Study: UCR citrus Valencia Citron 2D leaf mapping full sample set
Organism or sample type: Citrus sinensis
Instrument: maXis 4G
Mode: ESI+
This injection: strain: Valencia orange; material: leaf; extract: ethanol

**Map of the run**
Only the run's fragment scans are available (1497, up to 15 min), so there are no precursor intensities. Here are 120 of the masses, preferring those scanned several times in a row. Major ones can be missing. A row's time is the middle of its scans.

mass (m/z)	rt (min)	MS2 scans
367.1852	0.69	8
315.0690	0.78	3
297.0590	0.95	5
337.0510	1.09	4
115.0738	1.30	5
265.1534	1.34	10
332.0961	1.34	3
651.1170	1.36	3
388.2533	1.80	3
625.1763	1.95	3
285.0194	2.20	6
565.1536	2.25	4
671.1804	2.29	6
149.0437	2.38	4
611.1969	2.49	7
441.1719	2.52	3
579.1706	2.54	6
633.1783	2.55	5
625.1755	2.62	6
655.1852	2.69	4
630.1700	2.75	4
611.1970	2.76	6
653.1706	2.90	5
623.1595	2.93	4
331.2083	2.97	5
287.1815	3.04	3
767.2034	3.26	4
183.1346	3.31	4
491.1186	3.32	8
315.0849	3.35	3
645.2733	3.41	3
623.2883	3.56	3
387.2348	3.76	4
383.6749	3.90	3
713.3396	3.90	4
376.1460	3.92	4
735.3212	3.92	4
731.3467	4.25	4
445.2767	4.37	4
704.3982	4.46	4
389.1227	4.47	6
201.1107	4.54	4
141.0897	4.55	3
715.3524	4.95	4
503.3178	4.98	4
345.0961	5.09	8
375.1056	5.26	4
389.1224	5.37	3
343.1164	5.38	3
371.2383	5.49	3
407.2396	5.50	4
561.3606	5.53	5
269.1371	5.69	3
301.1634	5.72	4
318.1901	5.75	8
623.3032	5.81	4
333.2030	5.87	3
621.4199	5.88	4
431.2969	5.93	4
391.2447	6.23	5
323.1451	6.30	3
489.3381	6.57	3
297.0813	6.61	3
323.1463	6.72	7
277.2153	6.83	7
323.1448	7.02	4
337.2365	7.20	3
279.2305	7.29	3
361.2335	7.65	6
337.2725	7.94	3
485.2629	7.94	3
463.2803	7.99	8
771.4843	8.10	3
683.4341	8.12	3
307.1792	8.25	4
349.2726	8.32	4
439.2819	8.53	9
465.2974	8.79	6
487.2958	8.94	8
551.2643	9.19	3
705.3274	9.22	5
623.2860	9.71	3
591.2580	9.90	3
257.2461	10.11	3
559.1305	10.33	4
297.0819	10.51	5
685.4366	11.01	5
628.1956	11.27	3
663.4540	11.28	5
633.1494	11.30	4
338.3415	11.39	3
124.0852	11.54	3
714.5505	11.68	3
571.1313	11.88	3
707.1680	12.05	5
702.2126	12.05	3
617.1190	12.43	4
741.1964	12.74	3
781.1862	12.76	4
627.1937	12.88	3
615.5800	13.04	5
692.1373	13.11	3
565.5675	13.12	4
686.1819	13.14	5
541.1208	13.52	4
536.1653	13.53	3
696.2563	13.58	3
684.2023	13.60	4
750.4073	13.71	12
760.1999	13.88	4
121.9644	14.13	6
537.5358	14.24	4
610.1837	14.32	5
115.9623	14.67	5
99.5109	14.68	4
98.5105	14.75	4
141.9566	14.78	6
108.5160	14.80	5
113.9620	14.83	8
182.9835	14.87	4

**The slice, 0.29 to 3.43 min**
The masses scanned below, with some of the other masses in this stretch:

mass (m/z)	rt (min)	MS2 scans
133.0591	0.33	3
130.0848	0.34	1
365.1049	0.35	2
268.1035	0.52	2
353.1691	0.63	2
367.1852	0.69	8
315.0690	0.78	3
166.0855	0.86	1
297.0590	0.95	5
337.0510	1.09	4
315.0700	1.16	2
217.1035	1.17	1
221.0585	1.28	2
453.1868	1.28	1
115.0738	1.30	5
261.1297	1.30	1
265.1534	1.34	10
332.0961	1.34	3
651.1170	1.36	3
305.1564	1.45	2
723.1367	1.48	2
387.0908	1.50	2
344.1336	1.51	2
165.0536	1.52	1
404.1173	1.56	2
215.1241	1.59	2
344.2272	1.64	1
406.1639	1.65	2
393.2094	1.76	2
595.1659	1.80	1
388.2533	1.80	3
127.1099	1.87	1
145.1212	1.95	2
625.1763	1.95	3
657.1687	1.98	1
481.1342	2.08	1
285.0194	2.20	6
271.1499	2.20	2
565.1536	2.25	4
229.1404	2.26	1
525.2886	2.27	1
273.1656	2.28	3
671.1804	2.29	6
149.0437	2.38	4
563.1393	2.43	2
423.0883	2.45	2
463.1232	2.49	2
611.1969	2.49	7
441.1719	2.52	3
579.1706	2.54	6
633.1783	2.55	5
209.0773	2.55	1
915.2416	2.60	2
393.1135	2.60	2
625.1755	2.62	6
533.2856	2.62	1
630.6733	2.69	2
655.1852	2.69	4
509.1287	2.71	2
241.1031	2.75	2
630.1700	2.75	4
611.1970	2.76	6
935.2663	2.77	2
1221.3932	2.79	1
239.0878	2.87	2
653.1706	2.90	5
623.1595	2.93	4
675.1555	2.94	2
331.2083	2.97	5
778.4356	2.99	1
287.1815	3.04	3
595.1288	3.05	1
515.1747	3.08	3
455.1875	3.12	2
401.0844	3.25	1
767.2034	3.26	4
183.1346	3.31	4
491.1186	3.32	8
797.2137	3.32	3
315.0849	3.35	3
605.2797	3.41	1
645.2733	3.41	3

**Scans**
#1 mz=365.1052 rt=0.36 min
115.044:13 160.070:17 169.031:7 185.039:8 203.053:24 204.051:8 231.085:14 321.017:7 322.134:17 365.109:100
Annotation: Precursor loses C6H10O5 to 203.053, C6H12O6 to 185.039.

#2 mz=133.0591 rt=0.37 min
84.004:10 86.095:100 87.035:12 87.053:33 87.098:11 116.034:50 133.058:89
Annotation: Precursor loses CH2O2 to 87.053.

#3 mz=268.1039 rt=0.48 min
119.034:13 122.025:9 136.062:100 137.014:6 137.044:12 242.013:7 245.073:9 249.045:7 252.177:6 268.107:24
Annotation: [M+H]+ of C10H13N5O4, probably Adenosine, Nc1ncnc2c1ncn2C1OC(CO)C(O)C1O. (p = 0.81).
Ranked candidates for C10H13N5O4 [M+H]+: Adenosine, Nc1ncnc2c1ncn2C1OC(CO)C(O)C1O (0.81); something else (0.19)
Fragment ions: 136.062 = C5H6N5+ protonated adenine

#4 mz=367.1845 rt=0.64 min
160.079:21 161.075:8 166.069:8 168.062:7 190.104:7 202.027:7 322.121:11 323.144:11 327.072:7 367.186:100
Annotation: Composition C18H27N2O6+; not identified further. This scan alone may not settle the call.

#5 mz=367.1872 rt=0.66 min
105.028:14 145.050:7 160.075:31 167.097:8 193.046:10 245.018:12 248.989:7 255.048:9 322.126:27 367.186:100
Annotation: Composition C18H27N2O6+; not identified further. This scan alone may not settle the call.

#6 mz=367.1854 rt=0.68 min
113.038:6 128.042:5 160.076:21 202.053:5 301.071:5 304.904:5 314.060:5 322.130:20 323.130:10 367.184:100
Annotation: Composition C18H27N2O6+; not identified further. This scan alone may not settle the call.

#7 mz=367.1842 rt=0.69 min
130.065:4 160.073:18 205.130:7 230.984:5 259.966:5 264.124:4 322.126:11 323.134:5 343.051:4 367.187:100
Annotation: C18H27N2O6+; most likely C18H26N2O6 as [M+H]+. No structure assigned. This scan alone may not settle the call. (p = 0.91).
Ranked candidates for C18H26N2O6 [M+H]+: CN(C)CCc1c[nH]c2ccc(OC3OC(CO)C(O)C(O)C3O)cc12 (0.48); CN(C)CCc1c[nH]c2cc(OC3OC(CO)C(O)C(O)C3O)ccc12 (0.17); something else (0.35)
Fragment ions: 130.065 = C9H8N+; 264.124 = C14H18NO4+; 322.126 = C16H20NO6+ (loss of C2H7N); 367.187 = C18H27N2O6+ precursor

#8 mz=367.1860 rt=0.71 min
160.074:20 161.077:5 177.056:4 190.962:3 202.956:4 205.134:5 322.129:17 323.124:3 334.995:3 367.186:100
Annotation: Ion formula probably C18H27N2O6+. (p = 0.53).
Ranked candidates for C18H26N2O6 [M+H]+: CN(C)CCc1c[nH]c2ccc(OC3OC(CO)C(O)C(O)C3O)cc12 (0.20); something else (0.80)
Fragment ions: 160.074 = C10H10NO+; 177.056 = C10H9O3+; 205.134 = C12H17N2O+; 322.129 = C16H20NO6+ (loss of C2H7N); 323.124 = C15H19N2O6+ (loss of C3H8); 367.186 = C18H27N2O6+ precursor

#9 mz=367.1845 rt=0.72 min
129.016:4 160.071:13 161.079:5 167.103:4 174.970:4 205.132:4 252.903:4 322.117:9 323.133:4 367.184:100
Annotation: Composition C18H27N2O6+; not identified further. This scan alone may not settle the call.

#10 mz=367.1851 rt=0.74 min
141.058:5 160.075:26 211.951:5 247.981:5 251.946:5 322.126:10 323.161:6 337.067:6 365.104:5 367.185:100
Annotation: Composition C18H27N2O6+; not identified further. This scan alone may not settle the call.

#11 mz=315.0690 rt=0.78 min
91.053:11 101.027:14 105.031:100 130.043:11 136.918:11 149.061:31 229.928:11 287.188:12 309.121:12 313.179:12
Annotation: Unknown.

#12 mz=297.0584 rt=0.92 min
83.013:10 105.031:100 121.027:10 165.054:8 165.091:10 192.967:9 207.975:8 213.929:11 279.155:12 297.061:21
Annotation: No confident match or formula.

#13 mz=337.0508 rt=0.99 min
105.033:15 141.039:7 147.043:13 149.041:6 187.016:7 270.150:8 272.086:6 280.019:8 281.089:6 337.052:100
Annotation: Ion formula probably C16H15Cl2N2O2+. This scan alone may not settle the call.

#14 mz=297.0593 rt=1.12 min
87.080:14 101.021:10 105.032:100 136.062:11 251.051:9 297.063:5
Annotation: C13H13O8+; most likely C13H12O8 as [M+H]+. No structure assigned. This scan alone may not settle the call. (p = 0.72).
Ranked candidates for C13H12O8 [M+H]+: 2-(2-benzoyloxy-2-oxoethyl)-2-hydroxybutanedioic acid, O=C(O)CC(O)(CC(=O)OC(=O)c1ccccc1)C(=O)O (0.08); 2-benzoyloxypropane-1,2,3-tricarboxylic acid, O=C(O)CC(CC(=O)O)(OC(=O)c1ccccc1)C(=O)O (0.05); something else (0.87)
Fragment ions: 105.032 = C7H5O+

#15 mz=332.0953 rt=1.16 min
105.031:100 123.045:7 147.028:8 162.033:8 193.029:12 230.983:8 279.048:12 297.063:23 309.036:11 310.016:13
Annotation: Composition C13H18NO9+; not identified further. This scan alone may not settle the call. Much of the strong signal is not assigned to this ion.

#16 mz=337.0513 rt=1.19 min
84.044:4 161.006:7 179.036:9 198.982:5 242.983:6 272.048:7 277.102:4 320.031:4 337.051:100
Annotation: Tentatively CC(Cl)C(=O)N1N=C(c2ccc(Cl)cc2)CC1c1ccco1 (C16H14Cl2N2O2, [M+H]+). (p = 0.54).
Ranked candidates for C16H14Cl2N2O2 [M+H]+: CC(Cl)C(=O)N1N=C(c2ccc(Cl)cc2)CC1c1ccco1 (0.54); something else (0.46)
Fragment ions: 84.044 = C4H6NO+; 179.036 = C9H8ClN2+; 198.982 = C8H5Cl2N2+; 272.048 = C15H11ClNO2+ (loss of CH4ClN); 337.051 = C16H15Cl2N2O2+ precursor

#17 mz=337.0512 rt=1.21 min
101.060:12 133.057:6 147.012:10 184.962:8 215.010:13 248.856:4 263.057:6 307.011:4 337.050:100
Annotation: Ion formula probably C16H15Cl2N2O2+. This scan alone may not settle the call.

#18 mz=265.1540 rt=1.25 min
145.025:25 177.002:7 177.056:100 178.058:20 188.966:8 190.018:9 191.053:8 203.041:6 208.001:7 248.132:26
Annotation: Composition C14H21N2O3+; not identified further. This scan alone may not settle the call.

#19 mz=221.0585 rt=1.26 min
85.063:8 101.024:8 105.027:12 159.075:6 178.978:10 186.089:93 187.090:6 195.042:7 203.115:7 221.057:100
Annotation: C10H10ClN4+; most likely C10H9ClN4 as [M+H]+. No structure assigned. This scan alone may not settle the call. (p = 0.91).
Fragment ions: 195.042 = C8H8ClN4+ (loss of C2H2); 221.057 = C10H10ClN4+ precursor

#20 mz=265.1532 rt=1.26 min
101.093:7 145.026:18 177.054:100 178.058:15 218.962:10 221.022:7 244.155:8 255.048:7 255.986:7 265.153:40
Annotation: [M+H]+ of C14H20N2O3; a weak lead is Feruloylputrescine, COc1cc(C=CC(=O)NCCCCN)ccc1O or something close to it. This scan alone may not settle the call. (p = 0.69).
Ranked candidates for C14H20N2O3 [M+H]+: Feruloylputrescine, COc1cc(C=CC(=O)NCCCCN)ccc1O (0.39); COc1ccc(C=CC(=O)NCCCCN)cc1O (0.22); something else (0.39)
Fragment ions: 177.054 = C10H9O3+ (loss of C4H12N2); 265.153 = C14H21N2O3+ precursor

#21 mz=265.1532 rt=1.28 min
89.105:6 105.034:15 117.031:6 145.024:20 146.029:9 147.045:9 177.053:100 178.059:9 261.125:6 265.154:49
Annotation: [M+H]+ of C14H20N2O3; probably Feruloylputrescine, COc1cc(C=CC(=O)NCCCCN)ccc1O or a near isomer. (p = 0.74).
Ranked candidates for C14H20N2O3 [M+H]+: Feruloylputrescine, COc1cc(C=CC(=O)NCCCCN)ccc1O (0.45); COc1ccc(C=CC(=O)NCCCCN)cc1O (0.09); something else (0.46)
Fragment ions: 105.034 = C7H5O+; 177.053 = C10H9O3+ (loss of C4H12N2); 265.154 = C14H21N2O3+ precursor

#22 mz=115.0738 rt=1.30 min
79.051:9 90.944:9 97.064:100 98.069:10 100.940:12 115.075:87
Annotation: Ion formula probably C6H11O2+. (p = 0.81).
Fragment ions: 97.064 = C6H9O+ (loss of H2O); 115.075 = C6H11O2+ precursor

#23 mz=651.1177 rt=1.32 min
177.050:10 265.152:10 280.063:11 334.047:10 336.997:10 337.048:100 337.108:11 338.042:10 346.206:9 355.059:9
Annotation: Ion formula probably C26H28NaO18+. (p = 0.53)

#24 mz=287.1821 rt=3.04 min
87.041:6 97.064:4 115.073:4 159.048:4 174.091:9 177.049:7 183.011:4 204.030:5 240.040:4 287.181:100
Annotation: Composition C13H28NaO5+; not identified further. This ion alone may not settle the call.

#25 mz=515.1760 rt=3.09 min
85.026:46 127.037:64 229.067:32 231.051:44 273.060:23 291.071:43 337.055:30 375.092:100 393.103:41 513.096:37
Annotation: C23H31O13+; most likely C23H30O13 as [M+H]+. No structure assigned. (p = 0.74).
Fragment ions: 127.037 = C6H7O3+; 273.060 = C11H13O8+; 291.071 = C11H15O9+; 337.055 = C15H13O9+; 375.092 = C15H19O11+; 393.103 = C15H21O12+

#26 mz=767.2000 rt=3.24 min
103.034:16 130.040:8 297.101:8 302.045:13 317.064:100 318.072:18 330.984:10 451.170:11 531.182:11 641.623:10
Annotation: C34H39O20+; most likely C34H38O20 as [M+H]+. No structure assigned. This scan alone may not settle the call. (p = 0.72).
Fragment ions: 317.064 = C16H13O7+; 451.170 = C26H27O7+; 531.182 = C27H31O11+

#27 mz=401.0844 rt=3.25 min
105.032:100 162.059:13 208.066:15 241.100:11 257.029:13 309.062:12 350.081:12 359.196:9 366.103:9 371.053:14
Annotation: Tentative formulas, best first: C18H17ClF3N2O3+ 0.15.

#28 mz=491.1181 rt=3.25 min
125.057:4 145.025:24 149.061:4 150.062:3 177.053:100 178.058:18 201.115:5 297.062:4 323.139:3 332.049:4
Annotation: Ion formula probably C23H23O12+. This scan alone may not settle the call. (p = 0.90).
Fragment ions: 177.053 = C10H9O3+; 297.062 = C13H13O8+

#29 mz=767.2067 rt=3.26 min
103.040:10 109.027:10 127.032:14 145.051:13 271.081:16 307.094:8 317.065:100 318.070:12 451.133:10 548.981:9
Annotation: C34H39O20+; most likely C34H38O20 as [M+H]+. No structure assigned. This scan alone may not settle the call. (p = 0.78).
Fragment ions: 103.040 = C4H7O3+; 109.027 = C6H5O2+; 271.081 = C12H15O7+; 307.094 = C19H15O4+; 317.065 = C16H13O7+

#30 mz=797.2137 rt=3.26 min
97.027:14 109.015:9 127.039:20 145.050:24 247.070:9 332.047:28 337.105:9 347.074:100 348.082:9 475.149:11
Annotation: Ion formula probably C35H41O21+. (p = 0.80).
Fragment ions: 97.027 = C5H5O2+; 127.039 = C6H7O3+; 145.050 = C6H9O4+; 337.105 = C20H17O5+; 347.074 = C17H15O8+

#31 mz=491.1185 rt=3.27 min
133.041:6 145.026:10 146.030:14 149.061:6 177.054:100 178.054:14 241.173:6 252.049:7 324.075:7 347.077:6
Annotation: C23H23O12+; most likely C23H22O12 as [M+H]+. No structure assigned. (p = 0.84).
Fragment ions: 177.054 = C10H9O3+; 347.077 = C17H15O8+

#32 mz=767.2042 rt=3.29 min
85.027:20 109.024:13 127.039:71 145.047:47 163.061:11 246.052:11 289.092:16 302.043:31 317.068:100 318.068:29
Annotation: C34H39O20+; most likely C34H38O20 as [M+H]+. No structure assigned. (p = 0.74).
Fragment ions: 85.027 = C4H5O2+; 127.039 = C6H7O3+; 163.061 = C6H11O5+; 289.092 = C12H17O8+

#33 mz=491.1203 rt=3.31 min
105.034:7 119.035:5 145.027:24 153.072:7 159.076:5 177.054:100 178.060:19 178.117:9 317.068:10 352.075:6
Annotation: C23H23O12+; most likely C23H22O12 as [M+H]+. No structure assigned. (p = 0.84).
Fragment ions: 105.034 = C7H5O+; 145.027 = C9H5O2+; 177.054 = C10H9O3+

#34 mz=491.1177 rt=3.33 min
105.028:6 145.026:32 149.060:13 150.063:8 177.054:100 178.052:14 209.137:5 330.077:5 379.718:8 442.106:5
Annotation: Ion formula probably C23H23O12+. (p = 0.55).
Fragment ions: 149.060 = C9H9O2+; 177.054 = C10H9O3+

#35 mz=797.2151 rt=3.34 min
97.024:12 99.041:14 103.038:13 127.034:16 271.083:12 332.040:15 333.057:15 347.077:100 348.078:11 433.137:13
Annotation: Ion formula probably C35H41O21+. (p = 0.53).
Fragment ions: 103.038 = C4H7O3+; 333.057 = C16H13O8+; 347.077 = C17H15O8+

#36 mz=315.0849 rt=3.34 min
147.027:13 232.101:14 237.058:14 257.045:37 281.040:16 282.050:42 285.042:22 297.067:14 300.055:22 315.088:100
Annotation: C17H15O6+; most likely C17H14O6 as [M+H]+. No structure assigned.

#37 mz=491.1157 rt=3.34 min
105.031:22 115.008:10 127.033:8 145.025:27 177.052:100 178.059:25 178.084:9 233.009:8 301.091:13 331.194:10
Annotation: Ion formula probably C23H23O12+. This scan alone may not settle the call. Much of the strong signal is not assigned to this ion.

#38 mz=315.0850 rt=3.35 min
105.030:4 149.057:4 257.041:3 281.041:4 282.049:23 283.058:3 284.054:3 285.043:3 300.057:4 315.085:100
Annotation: C17H15O6+; most likely C17H14O6 as [M+H]+. No structure assigned. (p = 0.80).
Fragment ions: 283.058 = C16H11O5+ (loss of CH4O); 315.085 = C17H15O6+ precursor

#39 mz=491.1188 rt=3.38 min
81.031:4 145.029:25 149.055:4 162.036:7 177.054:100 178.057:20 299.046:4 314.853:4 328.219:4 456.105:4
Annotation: Ion formula probably C23H23O12+. This scan alone may not settle the call. (p = 0.90).
Fragment ions: 145.029 = C9H5O2+; 177.054 = C10H9O3+

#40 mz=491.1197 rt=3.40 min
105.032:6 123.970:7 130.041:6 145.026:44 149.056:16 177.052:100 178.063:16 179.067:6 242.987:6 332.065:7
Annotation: Ion formula probably C23H23O12+. This scan alone may not settle the call. Much of the strong signal is not assigned to this ion.

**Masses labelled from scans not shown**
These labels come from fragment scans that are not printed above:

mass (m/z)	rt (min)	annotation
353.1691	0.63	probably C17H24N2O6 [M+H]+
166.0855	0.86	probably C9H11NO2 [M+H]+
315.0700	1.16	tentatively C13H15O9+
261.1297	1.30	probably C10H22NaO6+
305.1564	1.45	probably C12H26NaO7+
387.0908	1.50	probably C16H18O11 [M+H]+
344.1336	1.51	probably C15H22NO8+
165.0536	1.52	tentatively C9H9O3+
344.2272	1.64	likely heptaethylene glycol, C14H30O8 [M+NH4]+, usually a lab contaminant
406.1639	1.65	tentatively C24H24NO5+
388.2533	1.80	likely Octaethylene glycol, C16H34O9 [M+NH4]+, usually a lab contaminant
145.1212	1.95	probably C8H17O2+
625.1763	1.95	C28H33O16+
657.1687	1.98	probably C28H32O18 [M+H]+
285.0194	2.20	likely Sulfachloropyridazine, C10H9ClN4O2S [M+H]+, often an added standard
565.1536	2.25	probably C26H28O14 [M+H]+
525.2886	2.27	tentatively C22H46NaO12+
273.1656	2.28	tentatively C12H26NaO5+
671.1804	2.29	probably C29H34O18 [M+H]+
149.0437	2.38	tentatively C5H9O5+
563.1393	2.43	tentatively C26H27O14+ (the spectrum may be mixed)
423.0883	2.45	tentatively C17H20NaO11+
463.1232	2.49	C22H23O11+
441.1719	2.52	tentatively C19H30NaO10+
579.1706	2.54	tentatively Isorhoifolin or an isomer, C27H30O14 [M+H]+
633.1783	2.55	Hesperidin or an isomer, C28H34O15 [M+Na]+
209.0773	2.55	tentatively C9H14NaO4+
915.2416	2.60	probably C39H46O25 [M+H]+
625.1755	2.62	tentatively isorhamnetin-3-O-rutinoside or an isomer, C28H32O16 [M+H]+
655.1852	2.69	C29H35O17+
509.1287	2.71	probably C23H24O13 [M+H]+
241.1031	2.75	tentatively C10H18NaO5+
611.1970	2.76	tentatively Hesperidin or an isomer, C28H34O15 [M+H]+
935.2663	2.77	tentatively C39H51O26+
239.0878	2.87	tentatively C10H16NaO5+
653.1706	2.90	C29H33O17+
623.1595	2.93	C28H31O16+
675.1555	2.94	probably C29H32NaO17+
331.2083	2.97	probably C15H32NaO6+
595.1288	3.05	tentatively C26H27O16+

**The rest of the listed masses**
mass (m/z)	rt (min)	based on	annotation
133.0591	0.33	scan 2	not assigned
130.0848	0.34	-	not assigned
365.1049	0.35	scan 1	not assigned
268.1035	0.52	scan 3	likely Adenosine, C10H13N5O4 [M+H]+
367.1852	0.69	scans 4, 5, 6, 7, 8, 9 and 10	probably C18H26N2O6 [M+H]+
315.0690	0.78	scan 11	not assigned
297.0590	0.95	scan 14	probably C13H12O8 [M+H]+
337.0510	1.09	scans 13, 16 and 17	tentatively CC(Cl)C(=O)N1N=C(c2ccc(Cl)cc2)CC1c1ccco1, C16H14Cl2N2O2 [M+H]+
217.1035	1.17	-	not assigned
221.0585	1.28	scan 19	probably C10H9ClN4 [M+H]+
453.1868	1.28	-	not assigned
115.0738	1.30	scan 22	tentatively C6H11O2+
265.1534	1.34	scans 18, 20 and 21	likely Feruloylputrescine or an isomer, C14H20N2O3 [M+H]+
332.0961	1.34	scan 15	probably C13H18NO9+ (the spectrum may be mixed)
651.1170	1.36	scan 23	tentatively C26H28NaO18+
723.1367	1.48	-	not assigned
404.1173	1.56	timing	probably [M+NH4]+ of the molecule that gives 387.0908 (C16H18O11)
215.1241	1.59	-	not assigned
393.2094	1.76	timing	probably [M+Na]+ of the molecule that gives 388.2533 (likely Octaethylene glycol), usually a lab contaminant
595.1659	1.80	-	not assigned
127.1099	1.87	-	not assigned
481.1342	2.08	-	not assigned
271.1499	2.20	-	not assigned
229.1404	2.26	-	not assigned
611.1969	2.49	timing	probably [M+H]+ of the molecule that gives 633.1783 (Hesperidin or an isomer)
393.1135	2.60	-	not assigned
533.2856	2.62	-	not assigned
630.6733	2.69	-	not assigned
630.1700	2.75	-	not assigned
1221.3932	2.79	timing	probably [2M+H]+ of the molecule that gives 611.1970 (tentatively Hesperidin or an isomer)
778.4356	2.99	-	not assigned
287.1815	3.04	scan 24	probably C13H28NaO5+
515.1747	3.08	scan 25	probably C23H30O13 [M+H]+
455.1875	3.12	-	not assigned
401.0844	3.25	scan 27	not assigned
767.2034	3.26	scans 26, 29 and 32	probably C34H38O20 [M+H]+
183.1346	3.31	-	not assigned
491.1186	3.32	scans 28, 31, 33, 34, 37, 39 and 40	probably C23H22O12 [M+H]+
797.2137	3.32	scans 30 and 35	tentatively C35H41O21+
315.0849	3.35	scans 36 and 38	probably C17H14O6 [M+H]+
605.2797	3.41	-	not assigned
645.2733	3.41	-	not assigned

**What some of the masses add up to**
- At 1.50 min, 2 masses probably come from one molecule, C16H18O11: 387.0908 [M+H]+ and 404.1173 [M+NH4]+.
- At 1.80 min, 2 masses probably come from one molecule, likely Octaethylene glycol (C16H34O9), usually a lab contaminant: 388.2533 [M+NH4]+ and 393.2094 [M+Na]+.
- At 2.55 min, 2 masses probably come from one molecule, Hesperidin or an isomer (C28H34O15): 633.1783 [M+Na]+ and 611.1969 [M+H]+.
- At 2.76 min, 2 masses probably come from one molecule, tentatively Hesperidin or an isomer (C28H34O15): 611.1970 [M+H]+ and 1221.3932 [2M+H]+.